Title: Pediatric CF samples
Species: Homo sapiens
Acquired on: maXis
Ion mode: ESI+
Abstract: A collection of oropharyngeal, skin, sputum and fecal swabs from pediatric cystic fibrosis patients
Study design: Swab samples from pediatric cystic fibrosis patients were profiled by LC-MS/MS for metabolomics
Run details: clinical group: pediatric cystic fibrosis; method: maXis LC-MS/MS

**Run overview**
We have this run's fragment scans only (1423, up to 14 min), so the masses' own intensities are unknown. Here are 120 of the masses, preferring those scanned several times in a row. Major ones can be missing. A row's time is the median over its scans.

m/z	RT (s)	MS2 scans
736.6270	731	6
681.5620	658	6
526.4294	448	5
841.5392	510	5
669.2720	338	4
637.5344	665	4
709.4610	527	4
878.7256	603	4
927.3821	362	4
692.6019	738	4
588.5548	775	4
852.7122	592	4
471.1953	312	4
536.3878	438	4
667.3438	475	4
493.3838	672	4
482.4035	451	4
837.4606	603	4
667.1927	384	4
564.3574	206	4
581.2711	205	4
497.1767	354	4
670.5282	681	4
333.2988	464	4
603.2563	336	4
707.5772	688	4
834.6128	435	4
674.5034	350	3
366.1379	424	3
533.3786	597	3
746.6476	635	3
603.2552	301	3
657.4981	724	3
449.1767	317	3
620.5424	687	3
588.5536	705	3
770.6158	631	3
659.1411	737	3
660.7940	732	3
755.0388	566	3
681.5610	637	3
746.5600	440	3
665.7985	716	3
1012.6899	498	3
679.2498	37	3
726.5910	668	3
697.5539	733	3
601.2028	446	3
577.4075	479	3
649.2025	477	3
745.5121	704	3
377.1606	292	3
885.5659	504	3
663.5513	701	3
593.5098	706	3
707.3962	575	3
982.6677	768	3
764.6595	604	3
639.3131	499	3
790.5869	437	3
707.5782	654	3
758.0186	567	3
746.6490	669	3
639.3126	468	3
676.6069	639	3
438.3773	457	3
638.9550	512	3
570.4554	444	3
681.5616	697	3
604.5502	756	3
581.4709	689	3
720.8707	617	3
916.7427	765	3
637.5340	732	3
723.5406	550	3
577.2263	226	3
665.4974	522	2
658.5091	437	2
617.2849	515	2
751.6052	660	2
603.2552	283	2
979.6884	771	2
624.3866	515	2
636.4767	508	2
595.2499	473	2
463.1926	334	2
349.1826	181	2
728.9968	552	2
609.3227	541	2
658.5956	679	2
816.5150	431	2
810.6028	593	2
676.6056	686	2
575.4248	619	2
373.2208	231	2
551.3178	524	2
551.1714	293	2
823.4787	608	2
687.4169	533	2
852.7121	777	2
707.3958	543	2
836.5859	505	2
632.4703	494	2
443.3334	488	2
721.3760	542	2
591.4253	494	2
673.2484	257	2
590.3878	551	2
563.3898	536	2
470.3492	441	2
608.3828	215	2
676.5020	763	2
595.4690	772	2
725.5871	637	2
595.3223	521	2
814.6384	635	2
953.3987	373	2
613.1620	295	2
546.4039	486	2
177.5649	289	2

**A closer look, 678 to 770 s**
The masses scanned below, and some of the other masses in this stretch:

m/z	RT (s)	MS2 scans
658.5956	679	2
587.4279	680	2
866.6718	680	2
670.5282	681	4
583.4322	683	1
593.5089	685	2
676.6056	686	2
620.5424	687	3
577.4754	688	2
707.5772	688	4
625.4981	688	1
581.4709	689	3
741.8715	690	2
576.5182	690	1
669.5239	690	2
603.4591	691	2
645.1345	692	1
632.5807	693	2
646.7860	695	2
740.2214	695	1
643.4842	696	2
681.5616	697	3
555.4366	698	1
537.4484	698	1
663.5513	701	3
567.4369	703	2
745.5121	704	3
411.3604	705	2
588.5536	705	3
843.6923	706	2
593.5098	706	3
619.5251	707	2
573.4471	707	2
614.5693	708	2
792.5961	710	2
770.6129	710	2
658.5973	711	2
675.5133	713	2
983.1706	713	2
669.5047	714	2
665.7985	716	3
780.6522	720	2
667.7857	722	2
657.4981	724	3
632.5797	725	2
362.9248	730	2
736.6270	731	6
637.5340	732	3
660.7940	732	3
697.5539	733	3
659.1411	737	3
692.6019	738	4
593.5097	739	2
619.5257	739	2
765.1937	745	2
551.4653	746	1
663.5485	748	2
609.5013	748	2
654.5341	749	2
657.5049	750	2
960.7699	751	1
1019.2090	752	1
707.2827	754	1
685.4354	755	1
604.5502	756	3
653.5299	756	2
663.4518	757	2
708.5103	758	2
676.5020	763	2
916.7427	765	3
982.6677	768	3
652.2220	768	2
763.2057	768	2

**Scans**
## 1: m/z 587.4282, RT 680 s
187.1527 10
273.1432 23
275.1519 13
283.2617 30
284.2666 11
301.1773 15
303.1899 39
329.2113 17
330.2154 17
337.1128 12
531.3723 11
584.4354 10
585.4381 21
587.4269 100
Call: Not annotated.

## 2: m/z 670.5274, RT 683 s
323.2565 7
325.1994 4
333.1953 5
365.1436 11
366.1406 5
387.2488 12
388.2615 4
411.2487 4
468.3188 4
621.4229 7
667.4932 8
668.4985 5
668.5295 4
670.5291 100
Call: Not annotated.

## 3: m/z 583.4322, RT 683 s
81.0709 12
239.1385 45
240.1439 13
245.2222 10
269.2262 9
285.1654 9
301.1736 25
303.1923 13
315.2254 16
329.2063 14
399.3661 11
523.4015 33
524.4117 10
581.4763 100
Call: Tentative composition C35H60NaO5+. Another ion of the same compound would help confirm this. Much of the strong signal is not assigned to this ion.

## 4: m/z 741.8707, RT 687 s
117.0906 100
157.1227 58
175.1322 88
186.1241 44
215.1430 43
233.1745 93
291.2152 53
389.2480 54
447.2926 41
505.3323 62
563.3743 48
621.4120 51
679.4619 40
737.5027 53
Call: Fragments with one fitting formula: 117.0906 C6H13O2+.

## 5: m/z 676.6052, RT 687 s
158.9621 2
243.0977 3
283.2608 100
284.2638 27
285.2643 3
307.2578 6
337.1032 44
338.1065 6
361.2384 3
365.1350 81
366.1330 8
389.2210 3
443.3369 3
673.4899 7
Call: Likely CCCCCCCCCCCCCCCC(=O)OCCOCCOCCOCCOCCOCCCCCCCCCCCCC or a close isomer (C39H78O7, [M+NH4]+).

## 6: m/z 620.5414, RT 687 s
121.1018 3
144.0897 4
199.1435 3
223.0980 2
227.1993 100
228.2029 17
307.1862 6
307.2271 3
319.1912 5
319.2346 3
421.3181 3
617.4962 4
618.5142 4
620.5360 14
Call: Tentatively CCCCCCCCCCCCCOCCOCCOCCOCCOCCOC(=O)CCCCCCCCCCC or a related isomer (C35H70O7, [M+NH4]+).
Peak formulas, by exact mass:
- 227.1993 = C14H27O2+

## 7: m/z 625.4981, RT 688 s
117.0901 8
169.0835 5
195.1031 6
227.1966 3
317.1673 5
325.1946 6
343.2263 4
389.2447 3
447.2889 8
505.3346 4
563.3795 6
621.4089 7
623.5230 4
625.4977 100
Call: Elutes with scan 6, and together they fit one molecule, C35H70O7, as [M+NH4]+ there and [M+Na]+ here. The ion is then C35H70NaO7+.

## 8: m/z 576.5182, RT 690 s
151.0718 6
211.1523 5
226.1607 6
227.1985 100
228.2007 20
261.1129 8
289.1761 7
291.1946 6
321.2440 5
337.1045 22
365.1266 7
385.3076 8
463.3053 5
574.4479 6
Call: Composition C33H70NO6+; not identified further. This scan alone may not settle the call.

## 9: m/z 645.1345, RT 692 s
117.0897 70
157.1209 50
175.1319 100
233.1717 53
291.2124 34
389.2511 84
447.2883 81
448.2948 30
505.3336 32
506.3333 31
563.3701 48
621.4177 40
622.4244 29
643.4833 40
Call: No annotation.

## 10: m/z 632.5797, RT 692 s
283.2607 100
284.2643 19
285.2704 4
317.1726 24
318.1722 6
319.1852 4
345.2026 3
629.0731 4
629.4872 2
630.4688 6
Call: Likely formula C37H74O6 ([M+NH4]+, ion C37H78NO6+).

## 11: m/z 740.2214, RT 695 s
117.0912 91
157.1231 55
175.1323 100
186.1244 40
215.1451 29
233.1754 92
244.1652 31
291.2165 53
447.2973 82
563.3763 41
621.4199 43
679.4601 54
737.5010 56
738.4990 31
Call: Fragments with one fitting formula: 117.0912 C6H13O2+.

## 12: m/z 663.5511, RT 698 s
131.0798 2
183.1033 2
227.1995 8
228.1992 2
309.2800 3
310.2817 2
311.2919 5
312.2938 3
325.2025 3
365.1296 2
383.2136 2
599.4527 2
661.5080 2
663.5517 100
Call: Tentative composition C41H75O6+. This scan alone may not settle the call.

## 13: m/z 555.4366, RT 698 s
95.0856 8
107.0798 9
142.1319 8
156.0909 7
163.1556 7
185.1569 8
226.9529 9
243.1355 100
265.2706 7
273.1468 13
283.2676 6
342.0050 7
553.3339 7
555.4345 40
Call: Tentative composition C31H59N2O6+. This scan alone may not settle the call.

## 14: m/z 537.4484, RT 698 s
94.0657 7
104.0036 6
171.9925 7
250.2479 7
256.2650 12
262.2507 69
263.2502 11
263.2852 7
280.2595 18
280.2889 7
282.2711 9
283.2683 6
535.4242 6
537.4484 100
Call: Tentative composition C31H62NaO5+. Another ion of the same compound would help confirm this. Much of the strong signal is not assigned to this ion.

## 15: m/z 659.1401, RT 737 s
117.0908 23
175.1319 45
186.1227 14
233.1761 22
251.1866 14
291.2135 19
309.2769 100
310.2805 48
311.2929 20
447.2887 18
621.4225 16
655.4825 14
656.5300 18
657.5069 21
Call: Fragments with one fitting formula: 117.0908 C6H13O2+.

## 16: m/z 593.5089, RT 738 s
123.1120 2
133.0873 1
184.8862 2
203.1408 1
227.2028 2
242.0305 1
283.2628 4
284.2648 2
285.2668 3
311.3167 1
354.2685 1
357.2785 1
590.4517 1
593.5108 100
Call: Tentative composition C35H70NaO5+. Another ion of the same compound would help confirm this.

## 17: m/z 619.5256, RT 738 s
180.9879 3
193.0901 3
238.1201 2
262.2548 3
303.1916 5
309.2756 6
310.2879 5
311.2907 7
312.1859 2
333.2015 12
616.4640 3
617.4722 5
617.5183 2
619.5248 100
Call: Tentative composition C39H71O5+. This scan alone may not settle the call.

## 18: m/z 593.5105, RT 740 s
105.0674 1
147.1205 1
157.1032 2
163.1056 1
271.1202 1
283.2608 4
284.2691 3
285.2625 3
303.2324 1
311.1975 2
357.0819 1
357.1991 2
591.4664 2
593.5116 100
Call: Tentative composition C35H70NaO5+. Another ion of the same compound would help confirm this.

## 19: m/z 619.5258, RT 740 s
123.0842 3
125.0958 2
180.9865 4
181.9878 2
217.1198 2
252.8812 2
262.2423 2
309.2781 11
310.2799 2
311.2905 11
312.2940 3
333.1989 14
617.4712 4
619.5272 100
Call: Tentative composition C39H71O5+. This scan alone may not settle the call.

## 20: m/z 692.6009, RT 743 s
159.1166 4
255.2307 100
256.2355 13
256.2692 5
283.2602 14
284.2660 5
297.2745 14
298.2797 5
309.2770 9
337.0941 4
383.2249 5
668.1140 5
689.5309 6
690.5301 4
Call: Ranked ion formulas (unconfirmed): C39H82NO8+ 0.20.

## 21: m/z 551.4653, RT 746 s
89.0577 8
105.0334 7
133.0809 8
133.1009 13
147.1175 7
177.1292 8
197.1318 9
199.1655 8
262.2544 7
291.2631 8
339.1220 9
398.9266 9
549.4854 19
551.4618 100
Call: Tentative composition C32H64NaO5+. Another ion of the same compound would help confirm this.

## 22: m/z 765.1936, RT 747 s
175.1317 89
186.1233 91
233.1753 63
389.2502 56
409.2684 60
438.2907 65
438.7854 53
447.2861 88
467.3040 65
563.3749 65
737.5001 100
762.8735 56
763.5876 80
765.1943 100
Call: Unassigned.

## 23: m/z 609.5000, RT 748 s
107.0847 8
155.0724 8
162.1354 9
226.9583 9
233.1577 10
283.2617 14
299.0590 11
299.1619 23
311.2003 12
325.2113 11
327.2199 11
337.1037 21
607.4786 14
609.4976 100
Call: Fragments with one fitting formula: 107.0847 C8H11+.

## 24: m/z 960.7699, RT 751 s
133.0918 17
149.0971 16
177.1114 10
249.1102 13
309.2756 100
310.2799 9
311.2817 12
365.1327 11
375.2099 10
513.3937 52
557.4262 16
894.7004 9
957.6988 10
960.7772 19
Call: No annotation.

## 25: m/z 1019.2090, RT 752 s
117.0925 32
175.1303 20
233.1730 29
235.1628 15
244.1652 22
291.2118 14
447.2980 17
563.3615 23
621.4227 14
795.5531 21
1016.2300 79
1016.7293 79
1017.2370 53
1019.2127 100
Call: No annotation.

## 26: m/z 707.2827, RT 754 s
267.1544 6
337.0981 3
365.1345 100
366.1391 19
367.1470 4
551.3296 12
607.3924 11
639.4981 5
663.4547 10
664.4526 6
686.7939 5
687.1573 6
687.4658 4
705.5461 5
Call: Tentative composition C40H44NaO10+. This scan alone may not settle the call.
Peak formulas, by exact mass:
- 365.1345 = C20H22NaO5+

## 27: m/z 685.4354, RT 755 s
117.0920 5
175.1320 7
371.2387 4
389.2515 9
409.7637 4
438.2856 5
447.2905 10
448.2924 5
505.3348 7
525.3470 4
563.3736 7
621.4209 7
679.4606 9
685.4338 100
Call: Tentative composition C42H63NaO4P+. Another ion of the same compound would help confirm this.

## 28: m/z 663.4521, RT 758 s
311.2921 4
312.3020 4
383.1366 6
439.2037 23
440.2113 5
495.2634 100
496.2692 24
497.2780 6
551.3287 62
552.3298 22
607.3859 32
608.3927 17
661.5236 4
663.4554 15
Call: Neutral formula C42H63O4P ([M+H]+); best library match Tris(2,4-di-tert-butylphenyl)phosphate, SMILES CC(C)(C)c1ccc(OP(=O)(Oc2ccc(C(C)(C)C)cc2C(C)(C)C)Oc2ccc(C(C)(C)C)cc2C(C)(C)C)c(C(C)(C)C)c1.
Peak formulas, by exact mass:
- 663.4554 = C42H64O4P+ precursor
- 551.3287 = C34H48O4P+
- 497.2780 = C30H42O4P+
- 495.2634 = C30H40O4P+
- 439.2037 = C26H32O4P+

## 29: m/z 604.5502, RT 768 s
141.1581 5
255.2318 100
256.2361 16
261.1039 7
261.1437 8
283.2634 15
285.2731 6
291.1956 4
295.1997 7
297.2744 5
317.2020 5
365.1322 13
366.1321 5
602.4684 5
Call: Tentative composition C35H74NO6+.
Peak formulas, by exact mass:
- 283.2634 = C18H35O2+
- 255.2318 = C16H31O2+
Structure candidates for C35H70O6 [M+NH4]+, most likely first:
- CCCCCCCCCCCCCOCCOCCOCCOCCOC(=O)CCCCCCCCCCCCC (in silico) (17%)
- other (83%)

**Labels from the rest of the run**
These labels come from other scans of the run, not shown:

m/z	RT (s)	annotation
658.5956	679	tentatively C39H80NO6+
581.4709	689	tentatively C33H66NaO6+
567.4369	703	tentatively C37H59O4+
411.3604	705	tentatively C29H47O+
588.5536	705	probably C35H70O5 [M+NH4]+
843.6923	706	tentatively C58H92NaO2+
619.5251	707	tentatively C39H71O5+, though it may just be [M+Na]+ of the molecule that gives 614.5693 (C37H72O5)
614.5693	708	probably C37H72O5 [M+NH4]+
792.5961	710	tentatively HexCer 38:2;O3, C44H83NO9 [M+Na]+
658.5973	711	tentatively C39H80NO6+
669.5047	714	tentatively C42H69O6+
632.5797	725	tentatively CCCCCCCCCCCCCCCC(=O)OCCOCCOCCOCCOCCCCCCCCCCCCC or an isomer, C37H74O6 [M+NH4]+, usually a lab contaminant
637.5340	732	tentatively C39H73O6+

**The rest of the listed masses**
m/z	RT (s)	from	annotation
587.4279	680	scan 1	not assigned
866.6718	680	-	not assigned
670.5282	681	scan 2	not assigned
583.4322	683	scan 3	tentatively C35H60NaO5+ (the spectrum may be mixed)
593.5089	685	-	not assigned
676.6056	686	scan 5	likely CCCCCCCCCCCCCCCC(=O)OCCOCCOCCOCCOCCOCCCCCCCCCCCCC or an isomer, C39H78O7 [M+NH4]+, usually a lab contaminant
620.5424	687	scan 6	tentatively CCCCCCCCCCCCCOCCOCCOCCOCCOCCOC(=O)CCCCCCCCCCC or an isomer, C35H70O7 [M+NH4]+, usually a lab contaminant
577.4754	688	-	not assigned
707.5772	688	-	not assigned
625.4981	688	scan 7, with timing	probably [M+Na]+ of the molecule that gives 620.5424 (C35H70O7), usually a lab contaminant
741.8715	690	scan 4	not assigned
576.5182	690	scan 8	probably C33H70NO6+
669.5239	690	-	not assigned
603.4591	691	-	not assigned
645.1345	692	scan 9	not assigned
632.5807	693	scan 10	probably C37H74O6 [M+NH4]+
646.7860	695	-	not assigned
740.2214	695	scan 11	not assigned
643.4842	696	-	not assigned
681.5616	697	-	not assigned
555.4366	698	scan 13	tentatively C31H59N2O6+
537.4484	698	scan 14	tentatively C31H62NaO5+ (the spectrum may be mixed)
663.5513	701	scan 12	tentatively C41H75O6+
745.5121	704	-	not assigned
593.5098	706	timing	probably [M+Na]+ of the molecule that gives 588.5536 (C35H70O5)
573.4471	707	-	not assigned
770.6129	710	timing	probably [M+H]+ of the molecule that gives 792.5961 (tentatively HexCer 38:2;O3)
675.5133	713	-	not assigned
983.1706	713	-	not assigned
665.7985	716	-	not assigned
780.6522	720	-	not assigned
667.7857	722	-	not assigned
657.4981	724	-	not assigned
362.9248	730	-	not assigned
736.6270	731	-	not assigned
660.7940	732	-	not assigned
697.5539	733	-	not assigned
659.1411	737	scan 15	not assigned
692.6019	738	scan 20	not assigned
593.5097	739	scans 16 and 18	tentatively C35H70NaO5+
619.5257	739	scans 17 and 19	tentatively C39H71O5+
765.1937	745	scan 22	not assigned
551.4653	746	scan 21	tentatively C32H64NaO5+
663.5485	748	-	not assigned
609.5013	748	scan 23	not assigned
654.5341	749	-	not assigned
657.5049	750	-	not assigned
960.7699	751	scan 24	not assigned
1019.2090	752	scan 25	not assigned
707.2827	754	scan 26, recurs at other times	tentatively C40H44NaO10+ (perhaps background, or a peak's tail)
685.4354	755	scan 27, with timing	probably [M+Na]+ of the molecule that gives 663.4518 (putatively Tris(2,4-di-tert-butylphenyl)phosphate), usually a lab contaminant
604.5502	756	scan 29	tentatively C35H74NO6+
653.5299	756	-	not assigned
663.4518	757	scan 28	putatively Tris(2,4-di-tert-butylphenyl)phosphate, C42H63O4P [M+H]+, usually a lab contaminant
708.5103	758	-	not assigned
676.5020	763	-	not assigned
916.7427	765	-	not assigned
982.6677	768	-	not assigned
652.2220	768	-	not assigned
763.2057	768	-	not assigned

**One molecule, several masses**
- At 687 s, 2 masses probably come from one molecule, tentatively CCCCCCCCCCCCCOCCOCCOCCOCCOCCOC(=O)CCCCCCCCCCC or an isomer (C35H70O7), usually a lab contaminant: 620.5424 [M+NH4]+ and 625.4981 [M+Na]+.
- At 705 s, 2 masses probably come from one molecule, C35H70O5: 588.5536 [M+NH4]+ and 593.5098 [M+Na]+.
- At 710 s, 2 masses probably come from one molecule, tentatively HexCer 38:2;O3 (C44H83NO9): 792.5961 [M+Na]+ and 770.6129 [M+H]+.
- At 757 s, 2 masses probably come from one molecule, putatively Tris(2,4-di-tert-butylphenyl)phosphate (C42H63O4P), usually a lab contaminant: 663.4518 [M+H]+ and 685.4354 [M+Na]+.